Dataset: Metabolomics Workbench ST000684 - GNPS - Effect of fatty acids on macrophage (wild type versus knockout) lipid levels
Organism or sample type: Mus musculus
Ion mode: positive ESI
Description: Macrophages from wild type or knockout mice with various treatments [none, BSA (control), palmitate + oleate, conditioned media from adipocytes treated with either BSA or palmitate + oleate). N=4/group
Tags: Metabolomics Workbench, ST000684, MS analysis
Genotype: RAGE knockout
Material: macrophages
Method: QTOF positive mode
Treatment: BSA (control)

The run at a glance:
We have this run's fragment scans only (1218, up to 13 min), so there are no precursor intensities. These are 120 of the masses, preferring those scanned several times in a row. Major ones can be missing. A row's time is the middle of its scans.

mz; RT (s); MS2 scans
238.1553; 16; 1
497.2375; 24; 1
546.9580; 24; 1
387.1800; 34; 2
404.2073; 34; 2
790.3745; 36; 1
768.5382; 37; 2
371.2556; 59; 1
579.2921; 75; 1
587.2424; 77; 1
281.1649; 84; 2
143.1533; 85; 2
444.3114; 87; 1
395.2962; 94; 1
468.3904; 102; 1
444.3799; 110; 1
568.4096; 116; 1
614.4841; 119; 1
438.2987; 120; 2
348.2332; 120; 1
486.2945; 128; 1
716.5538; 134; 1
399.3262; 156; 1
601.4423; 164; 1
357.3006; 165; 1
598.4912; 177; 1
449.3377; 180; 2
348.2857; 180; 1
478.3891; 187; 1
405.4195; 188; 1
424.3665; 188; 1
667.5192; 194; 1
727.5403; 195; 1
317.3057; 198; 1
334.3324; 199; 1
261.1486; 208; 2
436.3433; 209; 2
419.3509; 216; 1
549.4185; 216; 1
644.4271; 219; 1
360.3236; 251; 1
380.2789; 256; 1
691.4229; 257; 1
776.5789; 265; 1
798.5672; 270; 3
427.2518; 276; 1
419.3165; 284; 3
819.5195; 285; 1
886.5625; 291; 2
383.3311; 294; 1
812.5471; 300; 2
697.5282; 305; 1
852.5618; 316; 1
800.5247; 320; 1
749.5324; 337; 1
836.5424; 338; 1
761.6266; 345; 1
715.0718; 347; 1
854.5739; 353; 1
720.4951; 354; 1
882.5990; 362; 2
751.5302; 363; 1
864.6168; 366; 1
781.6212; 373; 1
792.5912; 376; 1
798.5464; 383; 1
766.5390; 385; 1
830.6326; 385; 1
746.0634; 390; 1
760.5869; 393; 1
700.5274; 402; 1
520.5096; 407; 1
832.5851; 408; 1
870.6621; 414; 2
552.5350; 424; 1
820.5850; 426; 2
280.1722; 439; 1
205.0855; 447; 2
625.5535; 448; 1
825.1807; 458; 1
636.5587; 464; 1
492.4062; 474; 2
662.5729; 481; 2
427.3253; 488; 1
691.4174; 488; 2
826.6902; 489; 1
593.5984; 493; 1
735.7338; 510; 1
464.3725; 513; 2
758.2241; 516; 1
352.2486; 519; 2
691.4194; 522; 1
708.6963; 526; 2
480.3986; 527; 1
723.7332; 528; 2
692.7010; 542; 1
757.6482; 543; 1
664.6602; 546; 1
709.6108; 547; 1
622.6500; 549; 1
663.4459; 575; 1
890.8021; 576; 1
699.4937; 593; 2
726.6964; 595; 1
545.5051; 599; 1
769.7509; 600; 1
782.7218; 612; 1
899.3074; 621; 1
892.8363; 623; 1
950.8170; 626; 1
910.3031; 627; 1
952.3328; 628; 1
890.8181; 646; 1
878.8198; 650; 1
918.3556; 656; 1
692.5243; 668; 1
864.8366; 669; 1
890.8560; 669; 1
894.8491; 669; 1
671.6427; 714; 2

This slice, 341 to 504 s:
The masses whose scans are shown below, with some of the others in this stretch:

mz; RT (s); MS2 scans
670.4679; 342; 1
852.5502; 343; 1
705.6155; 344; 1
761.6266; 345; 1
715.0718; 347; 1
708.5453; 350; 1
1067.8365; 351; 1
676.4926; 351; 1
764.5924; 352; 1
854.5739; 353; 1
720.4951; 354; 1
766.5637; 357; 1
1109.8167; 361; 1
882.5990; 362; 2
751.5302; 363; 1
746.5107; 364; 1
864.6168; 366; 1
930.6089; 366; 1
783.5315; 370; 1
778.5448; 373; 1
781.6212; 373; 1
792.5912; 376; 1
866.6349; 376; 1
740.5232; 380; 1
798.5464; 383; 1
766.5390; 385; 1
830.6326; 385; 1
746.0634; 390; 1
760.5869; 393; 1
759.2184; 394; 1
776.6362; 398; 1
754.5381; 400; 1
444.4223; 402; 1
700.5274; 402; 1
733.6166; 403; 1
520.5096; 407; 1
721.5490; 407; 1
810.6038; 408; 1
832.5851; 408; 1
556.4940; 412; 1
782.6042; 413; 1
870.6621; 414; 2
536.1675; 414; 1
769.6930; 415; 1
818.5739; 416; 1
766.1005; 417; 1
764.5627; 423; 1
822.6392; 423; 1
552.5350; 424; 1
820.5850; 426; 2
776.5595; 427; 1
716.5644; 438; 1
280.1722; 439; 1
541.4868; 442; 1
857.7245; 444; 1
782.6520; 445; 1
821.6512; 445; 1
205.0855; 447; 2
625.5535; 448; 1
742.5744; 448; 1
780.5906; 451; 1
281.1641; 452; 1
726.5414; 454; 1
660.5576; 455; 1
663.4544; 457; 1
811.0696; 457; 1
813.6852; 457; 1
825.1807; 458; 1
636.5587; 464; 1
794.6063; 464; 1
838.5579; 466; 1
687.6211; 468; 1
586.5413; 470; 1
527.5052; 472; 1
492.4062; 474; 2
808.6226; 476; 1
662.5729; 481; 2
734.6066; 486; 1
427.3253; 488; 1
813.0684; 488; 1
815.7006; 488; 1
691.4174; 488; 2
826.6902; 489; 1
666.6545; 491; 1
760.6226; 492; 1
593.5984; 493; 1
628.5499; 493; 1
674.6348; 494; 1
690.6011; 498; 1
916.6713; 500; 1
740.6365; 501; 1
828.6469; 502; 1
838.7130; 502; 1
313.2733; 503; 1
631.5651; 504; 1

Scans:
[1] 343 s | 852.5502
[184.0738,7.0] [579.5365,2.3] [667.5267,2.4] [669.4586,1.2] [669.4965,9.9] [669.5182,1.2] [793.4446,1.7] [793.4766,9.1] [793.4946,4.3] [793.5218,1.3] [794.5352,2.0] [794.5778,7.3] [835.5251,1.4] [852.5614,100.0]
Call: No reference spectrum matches. No confident formula. Losses from the precursor: NH3 to 835.5251, C3H9N to 793.4766.

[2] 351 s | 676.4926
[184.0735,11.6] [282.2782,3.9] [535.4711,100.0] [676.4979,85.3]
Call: Fragment formulas: 535.4711 C34H63O4+, 184.0735 C5H15NO4P+. Level 4: C36H71NO8P+.

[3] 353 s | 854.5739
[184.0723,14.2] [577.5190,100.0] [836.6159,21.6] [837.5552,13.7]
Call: Fragments are those of a phosphatidylinositol. Mass fits PI 34:1, C43H81O13P, as [M+NH4]+. Only the total of carbons and double bonds is known.

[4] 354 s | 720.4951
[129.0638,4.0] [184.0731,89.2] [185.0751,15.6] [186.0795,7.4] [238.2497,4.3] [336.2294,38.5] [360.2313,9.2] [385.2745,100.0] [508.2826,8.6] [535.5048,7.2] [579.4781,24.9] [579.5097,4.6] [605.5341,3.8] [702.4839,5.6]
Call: Ion formula C41H71NO7P+; adduct and structure open. Estimated probability 0.99. Class: Glycerophospholipids.

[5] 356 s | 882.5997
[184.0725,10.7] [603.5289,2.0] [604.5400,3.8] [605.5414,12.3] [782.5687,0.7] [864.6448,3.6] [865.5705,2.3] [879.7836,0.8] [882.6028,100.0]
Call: Best ion formula, uncertain: C45H87NO13P+. What was isolated is the M+2 isotope of that ion. Estimated probability 0.77.

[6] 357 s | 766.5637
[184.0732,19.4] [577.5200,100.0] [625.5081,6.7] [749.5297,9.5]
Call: Ion C40H81NO10P+, likely [M+NH4]+ of C40H77O10P; structure open. Estimated probability 0.94. Class: Glycerophospholipids.

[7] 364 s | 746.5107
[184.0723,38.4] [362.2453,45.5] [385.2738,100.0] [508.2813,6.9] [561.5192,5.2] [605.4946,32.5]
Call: Assigned ions: 508.2813 C27H43NO6P+, 184.0723 C5H15NO4P+. Ion formula C43H73NO7P+; adduct and structure open. Estimated probability 0.97. Class: Glycerophospholipids.

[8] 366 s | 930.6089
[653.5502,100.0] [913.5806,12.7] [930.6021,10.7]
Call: Level 3: PI 40:5 | C49H85O13P | [M+NH4]+. Only the total of carbons and double bonds is known.

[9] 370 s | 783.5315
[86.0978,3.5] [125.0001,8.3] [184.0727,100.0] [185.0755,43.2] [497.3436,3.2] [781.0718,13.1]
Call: Peaks explained: 184.0727 C5H15NO4P+, 125.0001 C2H6O4P+. Likely the lipid PC 34:6;O (C42H72NO9P, [M+NH4]+). Estimated probability 0.74.

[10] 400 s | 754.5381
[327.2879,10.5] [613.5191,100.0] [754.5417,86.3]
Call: Level 3: PE 37:4 | C42H76NO8P | [M+H]+. Only the total of carbons and double bonds is known.

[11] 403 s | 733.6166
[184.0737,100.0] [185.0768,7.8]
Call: Lipid SM 36:0;O2 (C41H85N2O6P, [M+H]+); chains and positions are not fixed. Estimated probability 1.00.

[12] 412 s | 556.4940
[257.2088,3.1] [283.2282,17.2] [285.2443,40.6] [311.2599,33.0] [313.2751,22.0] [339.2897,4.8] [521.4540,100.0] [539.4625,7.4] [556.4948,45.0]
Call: DG 30:1, C33H62O5, [M+NH4]+; diacylglycerol by its class-specific fragments. Only the total of carbons and double bonds is known.

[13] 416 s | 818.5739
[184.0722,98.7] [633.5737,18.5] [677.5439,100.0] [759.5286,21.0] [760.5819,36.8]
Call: Ion formula C47H81NO8P+; adduct and structure open. Estimated probability 0.96. Class: Glycerophospholipids.

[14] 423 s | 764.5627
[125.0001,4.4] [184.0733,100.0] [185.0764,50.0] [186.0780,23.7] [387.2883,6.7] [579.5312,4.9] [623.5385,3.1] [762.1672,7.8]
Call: Assigned product ions: 387.2883 C25H39O3+, 184.0733 C5H15NO4P+. Level 3: PC O-36:6 | C44H78NO7P | [M+H]+.

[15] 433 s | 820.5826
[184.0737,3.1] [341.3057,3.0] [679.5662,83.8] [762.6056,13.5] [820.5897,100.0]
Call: Lipid: PE 42:6 (C47H82NO8P, [M+H]+).

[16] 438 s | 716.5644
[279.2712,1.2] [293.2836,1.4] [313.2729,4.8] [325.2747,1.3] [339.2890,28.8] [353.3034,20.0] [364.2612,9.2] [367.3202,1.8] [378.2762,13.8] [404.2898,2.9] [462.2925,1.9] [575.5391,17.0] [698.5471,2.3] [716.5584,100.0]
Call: Ion C40H79NO7P+, likely [M+H]+ of C40H78NO7P; structure open. Estimated probability 0.98. Class: Glycerophospholipids.

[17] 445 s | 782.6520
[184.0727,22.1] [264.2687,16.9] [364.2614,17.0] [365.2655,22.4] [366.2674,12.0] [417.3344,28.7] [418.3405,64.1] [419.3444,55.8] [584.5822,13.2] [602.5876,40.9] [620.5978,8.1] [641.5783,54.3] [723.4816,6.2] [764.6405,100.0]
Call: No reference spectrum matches. No confident formula. Losses from the precursor: H2O to 764.6405, C6H12O6 to 602.5876.

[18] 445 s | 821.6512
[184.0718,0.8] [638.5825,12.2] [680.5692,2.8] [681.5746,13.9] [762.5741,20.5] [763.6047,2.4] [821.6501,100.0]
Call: Ion C46H91N2NaO6P+, likely [M+Na]+ of C46H91N2O6P; structure open. Estimated probability 0.95. Class: Sphingolipids.

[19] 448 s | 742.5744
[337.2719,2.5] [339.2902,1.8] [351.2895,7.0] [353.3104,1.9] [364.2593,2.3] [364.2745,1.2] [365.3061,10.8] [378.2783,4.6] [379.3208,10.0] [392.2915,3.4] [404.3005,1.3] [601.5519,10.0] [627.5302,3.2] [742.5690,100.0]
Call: Ion C42H81NO7P+, likely [M+H]+ of C42H80NO7P; structure open. Estimated probability 0.95. Class: Glycerophospholipids.

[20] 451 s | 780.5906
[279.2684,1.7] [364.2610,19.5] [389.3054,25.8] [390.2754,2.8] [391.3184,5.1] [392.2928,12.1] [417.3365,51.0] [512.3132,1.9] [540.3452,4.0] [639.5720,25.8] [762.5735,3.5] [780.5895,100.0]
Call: Ion C45H83NO7P+, likely [M+H]+ of C45H82NO7P; structure open. Estimated probability 0.99. Class: Glycerophospholipids.

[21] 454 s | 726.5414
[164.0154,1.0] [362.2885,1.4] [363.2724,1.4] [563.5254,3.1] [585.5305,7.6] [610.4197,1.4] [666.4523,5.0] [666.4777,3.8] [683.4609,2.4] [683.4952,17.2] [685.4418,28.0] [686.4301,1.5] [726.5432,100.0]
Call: Fragment formulas: 683.4952 C37H73NaO7P+, 610.4197 C32H62NNaO6P+. Best ion formula, uncertain: C39H78NNaO7P+.

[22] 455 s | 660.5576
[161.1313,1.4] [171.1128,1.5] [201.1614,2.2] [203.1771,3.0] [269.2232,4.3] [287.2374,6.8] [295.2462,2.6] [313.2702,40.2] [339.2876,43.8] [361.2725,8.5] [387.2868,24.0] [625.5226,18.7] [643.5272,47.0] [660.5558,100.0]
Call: Fragments: 643.5272 C41H71O5+, 387.2868 C25H39O3+, 339.2876 C21H39O3+. DG 38:5, C41H70O5, [M+NH4]+; diacylglycerol by its class-specific fragments.

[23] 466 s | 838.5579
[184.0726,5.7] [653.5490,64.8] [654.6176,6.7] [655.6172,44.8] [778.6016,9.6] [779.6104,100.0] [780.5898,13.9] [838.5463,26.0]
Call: PS 40:5, C46H80NO10P, [M+H]+; phosphatidylserine by its class-specific fragments.

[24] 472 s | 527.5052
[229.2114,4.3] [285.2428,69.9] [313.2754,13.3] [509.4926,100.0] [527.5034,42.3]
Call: Assigned ions: 509.4926 C33H65O3+, 285.2428 C17H33O3+. C33H67O4+ fits the precursor's mass; [M+H]+ of C33H66O4. Structure not assigned.

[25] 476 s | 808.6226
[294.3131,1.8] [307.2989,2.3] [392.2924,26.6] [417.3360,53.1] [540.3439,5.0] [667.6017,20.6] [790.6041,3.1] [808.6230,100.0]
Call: Ion C47H87NO7P+, likely [M+H]+ of C47H86NO7P; structure open. Estimated probability 0.98. Class: Glycerophospholipids.

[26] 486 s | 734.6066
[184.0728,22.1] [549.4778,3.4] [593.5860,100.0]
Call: Ion formula C41H85NO7P+; adduct and structure open. Estimated probability 1.00. Class: Glycerophospholipids.

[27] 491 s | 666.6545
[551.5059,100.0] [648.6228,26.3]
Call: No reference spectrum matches. Tentative formulas, best first: C46H84NO+, score 0.75. If right, neutral C46H80O, [M+NH4]+.

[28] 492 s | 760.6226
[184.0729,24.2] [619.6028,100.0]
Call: Ion formula C43H87NO7P+; adduct and structure open. Estimated probability 0.96. Class: Glycerophospholipids.

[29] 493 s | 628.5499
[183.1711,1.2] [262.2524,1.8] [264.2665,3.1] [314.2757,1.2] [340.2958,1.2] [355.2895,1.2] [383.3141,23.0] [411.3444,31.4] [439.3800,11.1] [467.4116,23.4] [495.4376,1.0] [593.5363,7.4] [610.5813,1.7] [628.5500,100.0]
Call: Ion formula C37H74NO6+; adduct and structure open. Estimated probability 1.00. Class: Glycerolipids.

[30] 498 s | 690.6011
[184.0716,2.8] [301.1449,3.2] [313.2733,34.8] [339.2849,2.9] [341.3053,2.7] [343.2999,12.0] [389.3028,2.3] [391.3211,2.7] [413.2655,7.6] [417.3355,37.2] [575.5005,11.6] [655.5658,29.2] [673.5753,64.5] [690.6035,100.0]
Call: Fragments: 673.5753 C43H77O5+, 655.5658 C43H75O4+, 417.3355 C27H45O3+, 313.2733 C19H37O3+. Lipid: DG 16:0_24:4 (C43H76O5, [M+NH4]+). Chain lengths come from the fragments; sn-positions and double-bond positions are open.

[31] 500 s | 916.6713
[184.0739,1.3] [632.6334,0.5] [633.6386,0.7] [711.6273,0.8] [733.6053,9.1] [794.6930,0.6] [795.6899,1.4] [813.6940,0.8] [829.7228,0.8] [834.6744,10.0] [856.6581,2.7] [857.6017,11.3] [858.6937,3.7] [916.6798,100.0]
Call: Likely the lipid PC 44:4 (C52H96NO8P, [M+Na]+). Estimated probability 0.82.

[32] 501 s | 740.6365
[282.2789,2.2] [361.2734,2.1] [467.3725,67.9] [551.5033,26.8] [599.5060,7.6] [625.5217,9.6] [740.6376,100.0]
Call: Best ion formula, uncertain: C44H86NO7+.

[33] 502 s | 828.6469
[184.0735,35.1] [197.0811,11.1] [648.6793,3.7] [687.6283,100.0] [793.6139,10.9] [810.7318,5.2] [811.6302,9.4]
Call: Fragment formulas: 793.6139 C47H86O7P+, 687.6283 C45H83O4+, 197.0811 C10H13O4+, 184.0735 C5H15NO4P+. Ion formula C47H91NO8P+; adduct and structure open. Estimated probability 1.00. Class: Glycerophospholipids.

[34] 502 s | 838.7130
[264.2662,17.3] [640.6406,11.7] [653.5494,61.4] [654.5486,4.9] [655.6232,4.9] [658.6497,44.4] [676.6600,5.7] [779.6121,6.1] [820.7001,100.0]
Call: Ion C50H96NO8+, likely [M+H]+ of C50H95NO8; structure open. Estimated probability 0.95. Class: Sphingolipids.

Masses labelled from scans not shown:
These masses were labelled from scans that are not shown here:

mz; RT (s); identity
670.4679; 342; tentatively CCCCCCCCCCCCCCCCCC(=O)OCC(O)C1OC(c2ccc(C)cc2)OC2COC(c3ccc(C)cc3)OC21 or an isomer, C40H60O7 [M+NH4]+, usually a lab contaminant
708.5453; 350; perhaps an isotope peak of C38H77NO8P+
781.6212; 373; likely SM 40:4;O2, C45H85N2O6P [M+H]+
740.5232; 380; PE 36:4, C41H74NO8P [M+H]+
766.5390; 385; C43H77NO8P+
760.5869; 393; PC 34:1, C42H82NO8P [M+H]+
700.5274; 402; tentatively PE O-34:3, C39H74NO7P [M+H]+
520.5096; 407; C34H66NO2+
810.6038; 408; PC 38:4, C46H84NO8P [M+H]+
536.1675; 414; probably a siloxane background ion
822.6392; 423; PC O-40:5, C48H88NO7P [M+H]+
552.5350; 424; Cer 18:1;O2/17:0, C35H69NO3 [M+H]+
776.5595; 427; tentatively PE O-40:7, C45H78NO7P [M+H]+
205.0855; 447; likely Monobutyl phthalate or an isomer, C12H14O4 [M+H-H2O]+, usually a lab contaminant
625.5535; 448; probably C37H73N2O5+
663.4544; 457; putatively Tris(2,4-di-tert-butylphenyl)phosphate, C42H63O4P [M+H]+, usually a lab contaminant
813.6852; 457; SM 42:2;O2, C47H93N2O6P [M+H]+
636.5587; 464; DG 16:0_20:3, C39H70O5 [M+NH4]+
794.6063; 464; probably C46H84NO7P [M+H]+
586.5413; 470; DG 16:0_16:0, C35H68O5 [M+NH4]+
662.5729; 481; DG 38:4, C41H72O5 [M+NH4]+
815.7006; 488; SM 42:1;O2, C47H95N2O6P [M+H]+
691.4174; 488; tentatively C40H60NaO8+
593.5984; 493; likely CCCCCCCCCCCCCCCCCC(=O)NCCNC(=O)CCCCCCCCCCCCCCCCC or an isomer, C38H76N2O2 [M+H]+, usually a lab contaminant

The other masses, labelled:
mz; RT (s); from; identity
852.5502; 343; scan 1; unlabelled
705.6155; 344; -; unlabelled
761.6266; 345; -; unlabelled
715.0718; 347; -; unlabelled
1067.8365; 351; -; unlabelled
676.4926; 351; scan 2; C36H71NO8P+
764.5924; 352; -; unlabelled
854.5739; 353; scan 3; PI 34:1, C43H81O13P [M+NH4]+
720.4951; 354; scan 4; C41H71NO7P+
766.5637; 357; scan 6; probably C40H77O10P [M+NH4]+
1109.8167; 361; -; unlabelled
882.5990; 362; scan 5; perhaps an isotope peak of C45H87NO13P+
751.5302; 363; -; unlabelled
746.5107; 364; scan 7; C43H73NO7P+
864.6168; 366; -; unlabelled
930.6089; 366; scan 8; PI 40:5, C49H85O13P [M+NH4]+
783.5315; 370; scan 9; likely PC 34:6;O, C42H72NO9P [M+NH4]+
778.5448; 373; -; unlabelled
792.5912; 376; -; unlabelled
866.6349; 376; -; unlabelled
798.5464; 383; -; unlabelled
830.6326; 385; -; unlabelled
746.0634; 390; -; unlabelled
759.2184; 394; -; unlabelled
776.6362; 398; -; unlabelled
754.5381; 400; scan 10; PE 37:4, C42H76NO8P [M+H]+
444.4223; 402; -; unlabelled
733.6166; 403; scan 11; SM 36:0;O2, C41H85N2O6P [M+H]+
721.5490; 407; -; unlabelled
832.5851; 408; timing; probably [M+Na]+ of the molecule that gives 810.6038 (PC 38:4)
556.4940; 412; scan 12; DG 30:1, C33H62O5 [M+NH4]+
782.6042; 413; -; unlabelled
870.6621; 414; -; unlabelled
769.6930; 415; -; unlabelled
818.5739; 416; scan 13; C47H81NO8P+
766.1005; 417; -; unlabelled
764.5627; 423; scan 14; PC O-36:6, C44H78NO7P [M+H]+
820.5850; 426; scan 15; PE 42:6, C47H82NO8P [M+H]+
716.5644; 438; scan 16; probably C40H78NO7P [M+H]+
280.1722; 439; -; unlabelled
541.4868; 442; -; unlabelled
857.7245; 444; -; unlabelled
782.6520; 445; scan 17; unlabelled
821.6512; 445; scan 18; probably C46H91N2O6P [M+Na]+
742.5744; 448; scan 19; probably C42H80NO7P [M+H]+
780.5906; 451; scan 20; probably C45H82NO7P [M+H]+
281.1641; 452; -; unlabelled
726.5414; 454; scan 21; tentatively C39H78NNaO7P+
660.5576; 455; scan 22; DG 38:5, C41H70O5 [M+NH4]+
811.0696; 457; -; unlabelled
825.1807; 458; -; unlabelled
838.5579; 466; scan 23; PS 40:5, C46H80NO10P [M+H]+
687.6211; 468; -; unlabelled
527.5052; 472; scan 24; probably C33H66O4 [M+H]+
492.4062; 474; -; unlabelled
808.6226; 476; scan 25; probably C47H86NO7P [M+H]+
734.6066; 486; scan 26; C41H85NO7P+
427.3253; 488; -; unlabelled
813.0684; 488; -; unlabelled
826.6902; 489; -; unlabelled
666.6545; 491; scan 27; unlabelled
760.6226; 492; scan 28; C43H87NO7P+
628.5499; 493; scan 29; C37H74NO6+
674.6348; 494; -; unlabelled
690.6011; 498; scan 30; DG 16:0_24:4, C43H76O5 [M+NH4]+
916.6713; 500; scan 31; likely PC 44:4, C52H96NO8P [M+Na]+
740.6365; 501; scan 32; tentatively C44H86NO7+
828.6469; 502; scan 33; C47H91NO8P+
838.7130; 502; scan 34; probably C50H95NO8 [M+H]+
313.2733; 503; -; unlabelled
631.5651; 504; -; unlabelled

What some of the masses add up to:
- At 408 s, 2 masses probably come from one molecule, PC 38:4 (C46H84NO8P): 810.6038 [M+H]+ and 832.5851 [M+Na]+.